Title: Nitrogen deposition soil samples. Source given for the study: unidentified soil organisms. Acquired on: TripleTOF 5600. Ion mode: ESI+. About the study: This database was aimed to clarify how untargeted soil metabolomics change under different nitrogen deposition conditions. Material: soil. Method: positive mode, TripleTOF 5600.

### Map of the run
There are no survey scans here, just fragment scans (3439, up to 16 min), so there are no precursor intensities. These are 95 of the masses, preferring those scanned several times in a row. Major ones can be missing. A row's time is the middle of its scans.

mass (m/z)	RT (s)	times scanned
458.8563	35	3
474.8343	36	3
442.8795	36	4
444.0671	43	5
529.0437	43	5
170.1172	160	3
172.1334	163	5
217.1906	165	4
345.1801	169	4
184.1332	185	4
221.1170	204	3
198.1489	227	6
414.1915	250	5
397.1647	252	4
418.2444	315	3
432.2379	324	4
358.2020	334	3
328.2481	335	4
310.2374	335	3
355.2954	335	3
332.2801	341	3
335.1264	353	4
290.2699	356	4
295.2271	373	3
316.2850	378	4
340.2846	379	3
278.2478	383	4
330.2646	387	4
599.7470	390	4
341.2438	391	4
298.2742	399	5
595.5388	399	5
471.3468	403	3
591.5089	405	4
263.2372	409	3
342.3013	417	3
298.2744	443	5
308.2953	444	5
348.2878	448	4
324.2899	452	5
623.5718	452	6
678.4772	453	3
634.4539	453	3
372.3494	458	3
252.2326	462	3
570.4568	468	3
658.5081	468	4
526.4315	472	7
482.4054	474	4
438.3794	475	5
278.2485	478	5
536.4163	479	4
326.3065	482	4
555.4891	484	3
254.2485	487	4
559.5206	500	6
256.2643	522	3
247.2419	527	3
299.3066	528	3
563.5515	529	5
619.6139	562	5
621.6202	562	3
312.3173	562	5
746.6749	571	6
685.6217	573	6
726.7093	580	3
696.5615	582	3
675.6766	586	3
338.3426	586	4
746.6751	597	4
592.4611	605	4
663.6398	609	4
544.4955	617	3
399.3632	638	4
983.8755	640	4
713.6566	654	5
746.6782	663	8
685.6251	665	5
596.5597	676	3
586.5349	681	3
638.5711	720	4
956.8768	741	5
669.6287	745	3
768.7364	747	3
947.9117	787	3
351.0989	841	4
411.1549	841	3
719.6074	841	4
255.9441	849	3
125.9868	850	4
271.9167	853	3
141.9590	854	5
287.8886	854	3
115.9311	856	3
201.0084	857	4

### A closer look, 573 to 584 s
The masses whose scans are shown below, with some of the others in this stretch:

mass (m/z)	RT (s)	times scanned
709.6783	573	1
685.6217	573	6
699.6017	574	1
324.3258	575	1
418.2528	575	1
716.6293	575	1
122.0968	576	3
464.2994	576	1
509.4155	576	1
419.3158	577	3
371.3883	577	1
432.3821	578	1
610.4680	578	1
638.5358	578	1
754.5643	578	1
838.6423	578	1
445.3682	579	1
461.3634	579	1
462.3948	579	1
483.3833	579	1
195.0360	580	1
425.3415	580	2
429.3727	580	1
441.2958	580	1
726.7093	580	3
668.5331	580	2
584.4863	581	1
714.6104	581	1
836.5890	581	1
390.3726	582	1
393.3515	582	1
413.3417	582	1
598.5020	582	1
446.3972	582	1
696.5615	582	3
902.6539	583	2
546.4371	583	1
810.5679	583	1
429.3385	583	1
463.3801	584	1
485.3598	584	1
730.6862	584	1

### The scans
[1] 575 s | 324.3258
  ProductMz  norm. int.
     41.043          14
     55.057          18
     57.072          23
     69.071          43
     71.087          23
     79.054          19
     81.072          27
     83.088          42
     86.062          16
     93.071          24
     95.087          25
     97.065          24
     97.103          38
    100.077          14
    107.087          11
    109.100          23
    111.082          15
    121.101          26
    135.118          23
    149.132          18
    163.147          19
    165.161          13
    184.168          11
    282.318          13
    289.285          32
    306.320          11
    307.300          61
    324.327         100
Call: Probably FA 21:1 amide, C21H41NO, as [M+H]+. (p = 0.74).
Fragment ions: 69.071: C5H9+; 71.087: C5H11+; 79.054: C6H7+; 81.072: C6H9+; 86.062: C4H8NO+; 93.071: C7H9+; 95.087: C7H11+; 97.065: C6H9O+; 100.077: C5H10NO+; 107.087: C8H11+; 109.100: C8H13+; 111.082: C7H11O+; 121.101: C9H13+; 135.118: C10H15+; 149.132: C11H17+; 163.147: C12H19+; 282.318: C19H40N+ loss of C2H2O; 307.300: C21H39O+ loss of NH3; 324.327: C21H42NO+ precursor

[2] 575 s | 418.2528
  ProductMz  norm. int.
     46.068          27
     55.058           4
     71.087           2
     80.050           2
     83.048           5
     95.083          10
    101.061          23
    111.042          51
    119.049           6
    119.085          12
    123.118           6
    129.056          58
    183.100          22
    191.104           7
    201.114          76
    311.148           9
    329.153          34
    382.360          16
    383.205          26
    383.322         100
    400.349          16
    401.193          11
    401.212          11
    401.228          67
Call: Mass differences fit NH3 to 401.228. Low-mass fragments fit 123.118 C9H15+.

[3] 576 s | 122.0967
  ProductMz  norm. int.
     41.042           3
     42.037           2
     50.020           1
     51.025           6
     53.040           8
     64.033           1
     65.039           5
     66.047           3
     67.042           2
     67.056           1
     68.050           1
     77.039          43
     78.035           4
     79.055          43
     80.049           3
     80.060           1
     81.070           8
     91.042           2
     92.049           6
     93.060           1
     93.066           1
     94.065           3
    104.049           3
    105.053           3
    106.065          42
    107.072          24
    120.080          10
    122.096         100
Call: Ion C8H12N+, likely [M+H]+ of C8H11N; structure open. (p = 0.85).
Structure candidates for C8H11N [M+H]+, most likely first: 0.21 2,4,6-Trimethylpyridine, Cc1cc(C)nc(C)c1; 0.04 3,5-Xylidine, Cc1cc(C)cc(N)c1; 0.03 2,3-Xylidine, Cc1cccc(N)c1C; 0.03 2,4-Dimethylaniline, Cc1ccc(N)c(C)c1; 0.69 none of these
Fragment ions: 53.040: C4H5+ loss of C4H7N; 65.039: C5H5+ loss of C3H7N; 77.039: C6H5+ loss of C2H7N; 78.035: C5H4N+ loss of C3H8; 79.055: C6H7+ loss of C2H5N; 80.049: C5H6N+ loss of C3H6; 81.070: C6H9+ loss of C2H3N; 92.049: C6H6N+ loss of C2H6; 94.065: C6H8N+ loss of C2H4; 106.065: C7H8N+ loss of CH4; 122.096: C8H12N+ precursor

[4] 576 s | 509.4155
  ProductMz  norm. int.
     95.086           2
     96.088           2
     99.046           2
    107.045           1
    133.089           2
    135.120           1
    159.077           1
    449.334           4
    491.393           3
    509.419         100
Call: Composition C29H58NaO5+; not identified further. This ion alone may not settle the call.

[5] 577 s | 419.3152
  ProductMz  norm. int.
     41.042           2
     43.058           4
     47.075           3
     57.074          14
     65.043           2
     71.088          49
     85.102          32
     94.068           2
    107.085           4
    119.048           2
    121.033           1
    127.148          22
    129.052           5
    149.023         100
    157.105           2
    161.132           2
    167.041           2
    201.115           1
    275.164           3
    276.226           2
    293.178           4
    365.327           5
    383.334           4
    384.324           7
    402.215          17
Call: Ion C26H43O4+, likely [M+H]+ of C26H42O4; structure open. (p = 0.82). Likely class: Benzene and substituted derivatives. This scan alone may not settle the call.
Structure candidates for C26H42O4 [M+H]+, most likely first: 0.23 Diisononyl phthalate, CC(C)CCCCCCOC(=O)c1ccccc1C(=O)OCCCCCCC(C)C; 0.07 Bis(3,5,5-trimethylhexyl) phthalate, CC(CCOC(=O)c1ccccc1C(=O)OCCC(C)CC(C)(C)C)CC(C)(C)C; 0.03 Octyl decyl phthalate, CCCCCCCCCCOC(=O)c1ccccc1C(=O)OCCCCCCCC; 0.67 none of these
Fragment ions: 85.102: C6H13+; 107.085: C8H11+; 127.148: C9H19+; 149.023: C8H5O3+; 293.178: C17H25O4+

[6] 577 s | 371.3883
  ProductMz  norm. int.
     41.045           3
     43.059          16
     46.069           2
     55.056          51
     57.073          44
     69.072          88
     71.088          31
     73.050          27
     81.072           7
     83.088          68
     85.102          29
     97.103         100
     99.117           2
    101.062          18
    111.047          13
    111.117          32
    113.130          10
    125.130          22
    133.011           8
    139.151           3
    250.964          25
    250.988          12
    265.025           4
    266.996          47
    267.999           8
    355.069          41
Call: Composition C24H51O2+; not identified further. This scan alone may not settle the call. Much of the strong signal is not assigned to this ion.

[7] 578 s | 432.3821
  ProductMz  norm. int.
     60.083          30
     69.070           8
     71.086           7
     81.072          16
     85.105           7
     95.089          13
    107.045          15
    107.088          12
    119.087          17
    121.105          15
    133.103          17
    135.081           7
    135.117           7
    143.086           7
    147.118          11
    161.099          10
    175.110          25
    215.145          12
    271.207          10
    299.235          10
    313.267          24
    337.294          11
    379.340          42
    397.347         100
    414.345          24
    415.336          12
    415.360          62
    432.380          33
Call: Tentative composition C28H50NO2+. This ion alone may not settle the call. (p = 0.79).
Fragment ions: 69.070: C5H9+; 71.086: C5H11+; 119.087: C9H11+; 135.081: C9H11O+; 135.117: C10H15+; 143.086: C11H11+; 147.118: C11H15+; 215.145: C15H19O+; 379.340: C28H43+ loss of 2 H2O + NH3; 397.347: C28H45O+ loss of H2O + NH3; 415.360: C28H47O2+ loss of NH3; 432.380: C28H50NO2+ precursor

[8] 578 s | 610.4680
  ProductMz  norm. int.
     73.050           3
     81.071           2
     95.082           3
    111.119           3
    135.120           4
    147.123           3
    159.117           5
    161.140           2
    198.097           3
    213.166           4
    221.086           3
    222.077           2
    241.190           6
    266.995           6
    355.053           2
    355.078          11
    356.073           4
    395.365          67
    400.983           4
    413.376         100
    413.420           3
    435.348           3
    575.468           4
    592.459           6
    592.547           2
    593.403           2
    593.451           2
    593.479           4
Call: Ion C35H64NO7+, likely [M+NH4]+ of C35H60O7; structure open. (p = 0.89).
Fragment ions: 159.117: C12H15+; 413.376: C29H49O+; 592.459: C35H62NO6+ loss of H2O

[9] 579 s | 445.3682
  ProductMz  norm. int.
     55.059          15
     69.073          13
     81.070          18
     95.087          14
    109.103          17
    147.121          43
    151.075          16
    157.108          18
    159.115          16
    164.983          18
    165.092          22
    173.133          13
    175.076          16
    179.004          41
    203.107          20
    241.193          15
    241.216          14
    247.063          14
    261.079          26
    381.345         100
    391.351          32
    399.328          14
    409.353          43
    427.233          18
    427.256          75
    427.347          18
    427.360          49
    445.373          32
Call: Tentative composition C29H49O3+. Much of the strong signal is not assigned to this ion.

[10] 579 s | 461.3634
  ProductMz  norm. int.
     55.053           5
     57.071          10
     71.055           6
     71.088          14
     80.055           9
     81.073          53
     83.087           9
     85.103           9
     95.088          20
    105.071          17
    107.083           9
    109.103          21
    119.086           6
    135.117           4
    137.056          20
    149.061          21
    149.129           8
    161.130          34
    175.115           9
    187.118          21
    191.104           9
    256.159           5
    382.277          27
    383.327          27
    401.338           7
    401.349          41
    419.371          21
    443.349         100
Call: Tentative composition C29H49O4+.

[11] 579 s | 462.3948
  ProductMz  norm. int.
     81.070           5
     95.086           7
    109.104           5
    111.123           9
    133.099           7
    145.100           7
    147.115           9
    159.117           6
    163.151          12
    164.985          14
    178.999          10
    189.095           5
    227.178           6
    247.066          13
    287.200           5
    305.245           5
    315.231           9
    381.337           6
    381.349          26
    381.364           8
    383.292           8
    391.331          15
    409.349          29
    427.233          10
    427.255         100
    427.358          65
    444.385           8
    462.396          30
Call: Tentative composition C29H52NO3+. This ion alone may not settle the call.

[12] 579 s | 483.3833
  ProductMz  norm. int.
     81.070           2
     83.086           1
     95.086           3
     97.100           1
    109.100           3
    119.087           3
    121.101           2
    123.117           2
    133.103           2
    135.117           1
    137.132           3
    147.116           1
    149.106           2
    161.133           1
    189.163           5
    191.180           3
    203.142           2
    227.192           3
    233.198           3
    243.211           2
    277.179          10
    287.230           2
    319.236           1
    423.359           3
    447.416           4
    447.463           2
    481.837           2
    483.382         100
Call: Tentative composition C32H51O3+. (p = 0.84).
Structure candidates for C32H50O3 [M+H]+, most likely first: 0.09 CC(=O)OC1CCC2(C)C(CCC3(C)C2CCC2C4=C(C(C)C)CCC4(C=O)CCC23C)C1(C)C; 0.07 Marsformoxide B, CC(=O)OC1CCC2(C)C3C4OC4C4(C)C(=CCC5(C)CCC(C)(C)CC54)C3(C)CCC2C1(C)C; 0.06 CC(=O)OC1CCC2(C)C(CCC3(C)C2C(=O)C=C2C4C(C)C(C)CCC4(C)CCC23C)C1(C)C; 0.78 none of these
Fragment ions: 81.070: C6H9+; 83.086: C6H11+; 95.086: C7H11+; 109.100: C8H13+; 119.087: C9H11+; 121.101: C9H13+; 123.117: C9H15+; 135.117: C10H15+; 137.132: C10H17+; 147.116: C11H15+; 161.133: C12H17+; 189.163: C14H21+; 191.180: C14H23+; 203.142: C14H19O+; 243.211: C18H27+; 277.179: C17H25O3+; 483.382: C32H51O3+ precursor

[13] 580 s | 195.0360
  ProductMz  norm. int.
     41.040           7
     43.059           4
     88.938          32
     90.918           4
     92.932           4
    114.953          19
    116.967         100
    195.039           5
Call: Likely inorganic or metal-containing ion. (p = 0.80)

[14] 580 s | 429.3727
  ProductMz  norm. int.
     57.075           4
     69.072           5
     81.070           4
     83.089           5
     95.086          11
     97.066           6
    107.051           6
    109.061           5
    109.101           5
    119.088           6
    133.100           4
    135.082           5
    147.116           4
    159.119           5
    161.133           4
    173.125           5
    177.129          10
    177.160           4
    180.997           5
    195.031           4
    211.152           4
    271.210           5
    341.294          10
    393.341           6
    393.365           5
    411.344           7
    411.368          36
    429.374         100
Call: Tentative composition C29H49O2+.

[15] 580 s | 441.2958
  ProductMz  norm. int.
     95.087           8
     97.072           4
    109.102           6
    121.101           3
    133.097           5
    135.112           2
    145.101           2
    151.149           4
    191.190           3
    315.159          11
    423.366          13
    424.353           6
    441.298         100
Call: Elutes with scan 5, and the two masses fit one molecule, C26H42O4, as [M+H]+ there and [M+Na]+ here. From this scan alone: Low-mass fragments fit 151.149 C11H19+, 135.112 C5H15N2O2+, 133.097 C5H13N2O2+, 109.102 C8H13+, 95.087 C7H11+.

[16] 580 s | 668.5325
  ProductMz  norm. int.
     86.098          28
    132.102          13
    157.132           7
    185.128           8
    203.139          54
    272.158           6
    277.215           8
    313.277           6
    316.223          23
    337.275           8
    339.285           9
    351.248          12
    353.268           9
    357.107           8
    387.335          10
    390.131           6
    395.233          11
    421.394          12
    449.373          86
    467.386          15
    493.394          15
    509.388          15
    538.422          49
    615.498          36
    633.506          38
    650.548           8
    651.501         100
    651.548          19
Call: Ion C36H70N5O6+, likely [M+NH4]+ of C36H66N4O6; structure open. (p = 0.86).
Fragment ions: 86.098: C5H12N+; 132.102: C6H14NO2+; 185.128: C9H17N2O2+; 203.139: C9H19N2O3+; 272.158: C7H22N5O6+; 316.223: C15H30N3O4+; 337.275: C21H37O3+; 351.248: C16H35N2O6+; 421.394: C25H49N4O+

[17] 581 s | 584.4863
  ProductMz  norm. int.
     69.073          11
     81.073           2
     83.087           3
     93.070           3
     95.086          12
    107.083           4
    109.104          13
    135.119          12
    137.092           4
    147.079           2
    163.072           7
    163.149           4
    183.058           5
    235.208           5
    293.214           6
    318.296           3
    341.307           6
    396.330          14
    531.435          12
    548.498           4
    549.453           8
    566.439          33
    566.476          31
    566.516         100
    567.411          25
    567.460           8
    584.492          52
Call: Mass differences fit H2O to 566.476. Low-mass fragments fit 95.086 C7H11+.

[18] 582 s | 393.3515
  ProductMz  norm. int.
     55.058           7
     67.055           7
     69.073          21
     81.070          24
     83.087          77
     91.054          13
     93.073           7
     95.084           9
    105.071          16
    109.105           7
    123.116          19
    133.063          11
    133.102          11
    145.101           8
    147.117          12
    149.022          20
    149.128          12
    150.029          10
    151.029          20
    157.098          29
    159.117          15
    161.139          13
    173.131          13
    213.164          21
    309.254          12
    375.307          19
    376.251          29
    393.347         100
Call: Low-mass fragments fit 161.139 C6H17N4O+, 133.102 C10H13+, 83.087 C6H11+, 81.070 C6H9+, 67.055 C5H7+.

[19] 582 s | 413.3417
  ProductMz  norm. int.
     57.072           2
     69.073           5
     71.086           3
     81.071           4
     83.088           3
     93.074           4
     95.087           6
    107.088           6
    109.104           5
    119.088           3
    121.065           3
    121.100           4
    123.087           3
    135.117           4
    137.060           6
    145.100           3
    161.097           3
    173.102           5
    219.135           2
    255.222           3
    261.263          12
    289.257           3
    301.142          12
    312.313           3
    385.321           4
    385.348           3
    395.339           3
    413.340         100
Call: Tentative composition C28H45O2+.

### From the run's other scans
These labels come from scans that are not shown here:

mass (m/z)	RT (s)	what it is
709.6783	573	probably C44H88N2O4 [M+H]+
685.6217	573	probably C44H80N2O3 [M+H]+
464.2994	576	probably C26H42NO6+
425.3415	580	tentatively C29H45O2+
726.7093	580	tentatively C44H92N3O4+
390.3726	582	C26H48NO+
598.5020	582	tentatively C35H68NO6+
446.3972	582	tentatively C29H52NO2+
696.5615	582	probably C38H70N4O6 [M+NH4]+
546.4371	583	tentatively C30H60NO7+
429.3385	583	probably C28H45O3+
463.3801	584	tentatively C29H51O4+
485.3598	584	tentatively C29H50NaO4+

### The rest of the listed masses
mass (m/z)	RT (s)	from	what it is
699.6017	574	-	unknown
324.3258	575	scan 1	likely FA 21:1 amide, C21H41NO [M+H]+
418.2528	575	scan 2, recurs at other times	unknown (perhaps background, or a peak's tail)
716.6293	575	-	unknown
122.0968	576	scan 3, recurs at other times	probably C8H11N [M+H]+ (perhaps background, or a peak's tail)
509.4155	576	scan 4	probably C29H58NaO5+
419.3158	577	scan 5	probably C26H42O4 [M+H]+
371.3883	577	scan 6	probably C24H51O2+ (the spectrum may be mixed)
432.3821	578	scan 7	tentatively C28H50NO2+
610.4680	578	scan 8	probably C35H60O7 [M+NH4]+
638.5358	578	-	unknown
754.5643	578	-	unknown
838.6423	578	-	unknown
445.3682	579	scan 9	tentatively C29H49O3+ (the spectrum may be mixed)
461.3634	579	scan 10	tentatively C29H49O4+
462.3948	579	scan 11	tentatively C29H52NO3+
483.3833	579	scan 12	tentatively C32H51O3+
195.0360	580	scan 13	probably an inorganic or metal-containing ion
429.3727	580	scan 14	tentatively C29H49O2+
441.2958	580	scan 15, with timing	probably [M+Na]+ of the molecule that gives 419.3158 (C26H42O4)
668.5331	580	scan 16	probably C36H66N4O6 [M+NH4]+
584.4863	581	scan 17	unknown
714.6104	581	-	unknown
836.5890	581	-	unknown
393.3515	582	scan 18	unknown
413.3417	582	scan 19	tentatively C28H45O2+
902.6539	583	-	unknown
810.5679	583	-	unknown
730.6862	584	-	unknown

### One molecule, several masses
- At 577 s, 2 masses probably come from one molecule, C26H42O4: 419.3158 [M+H]+ and 441.2958 [M+Na]+.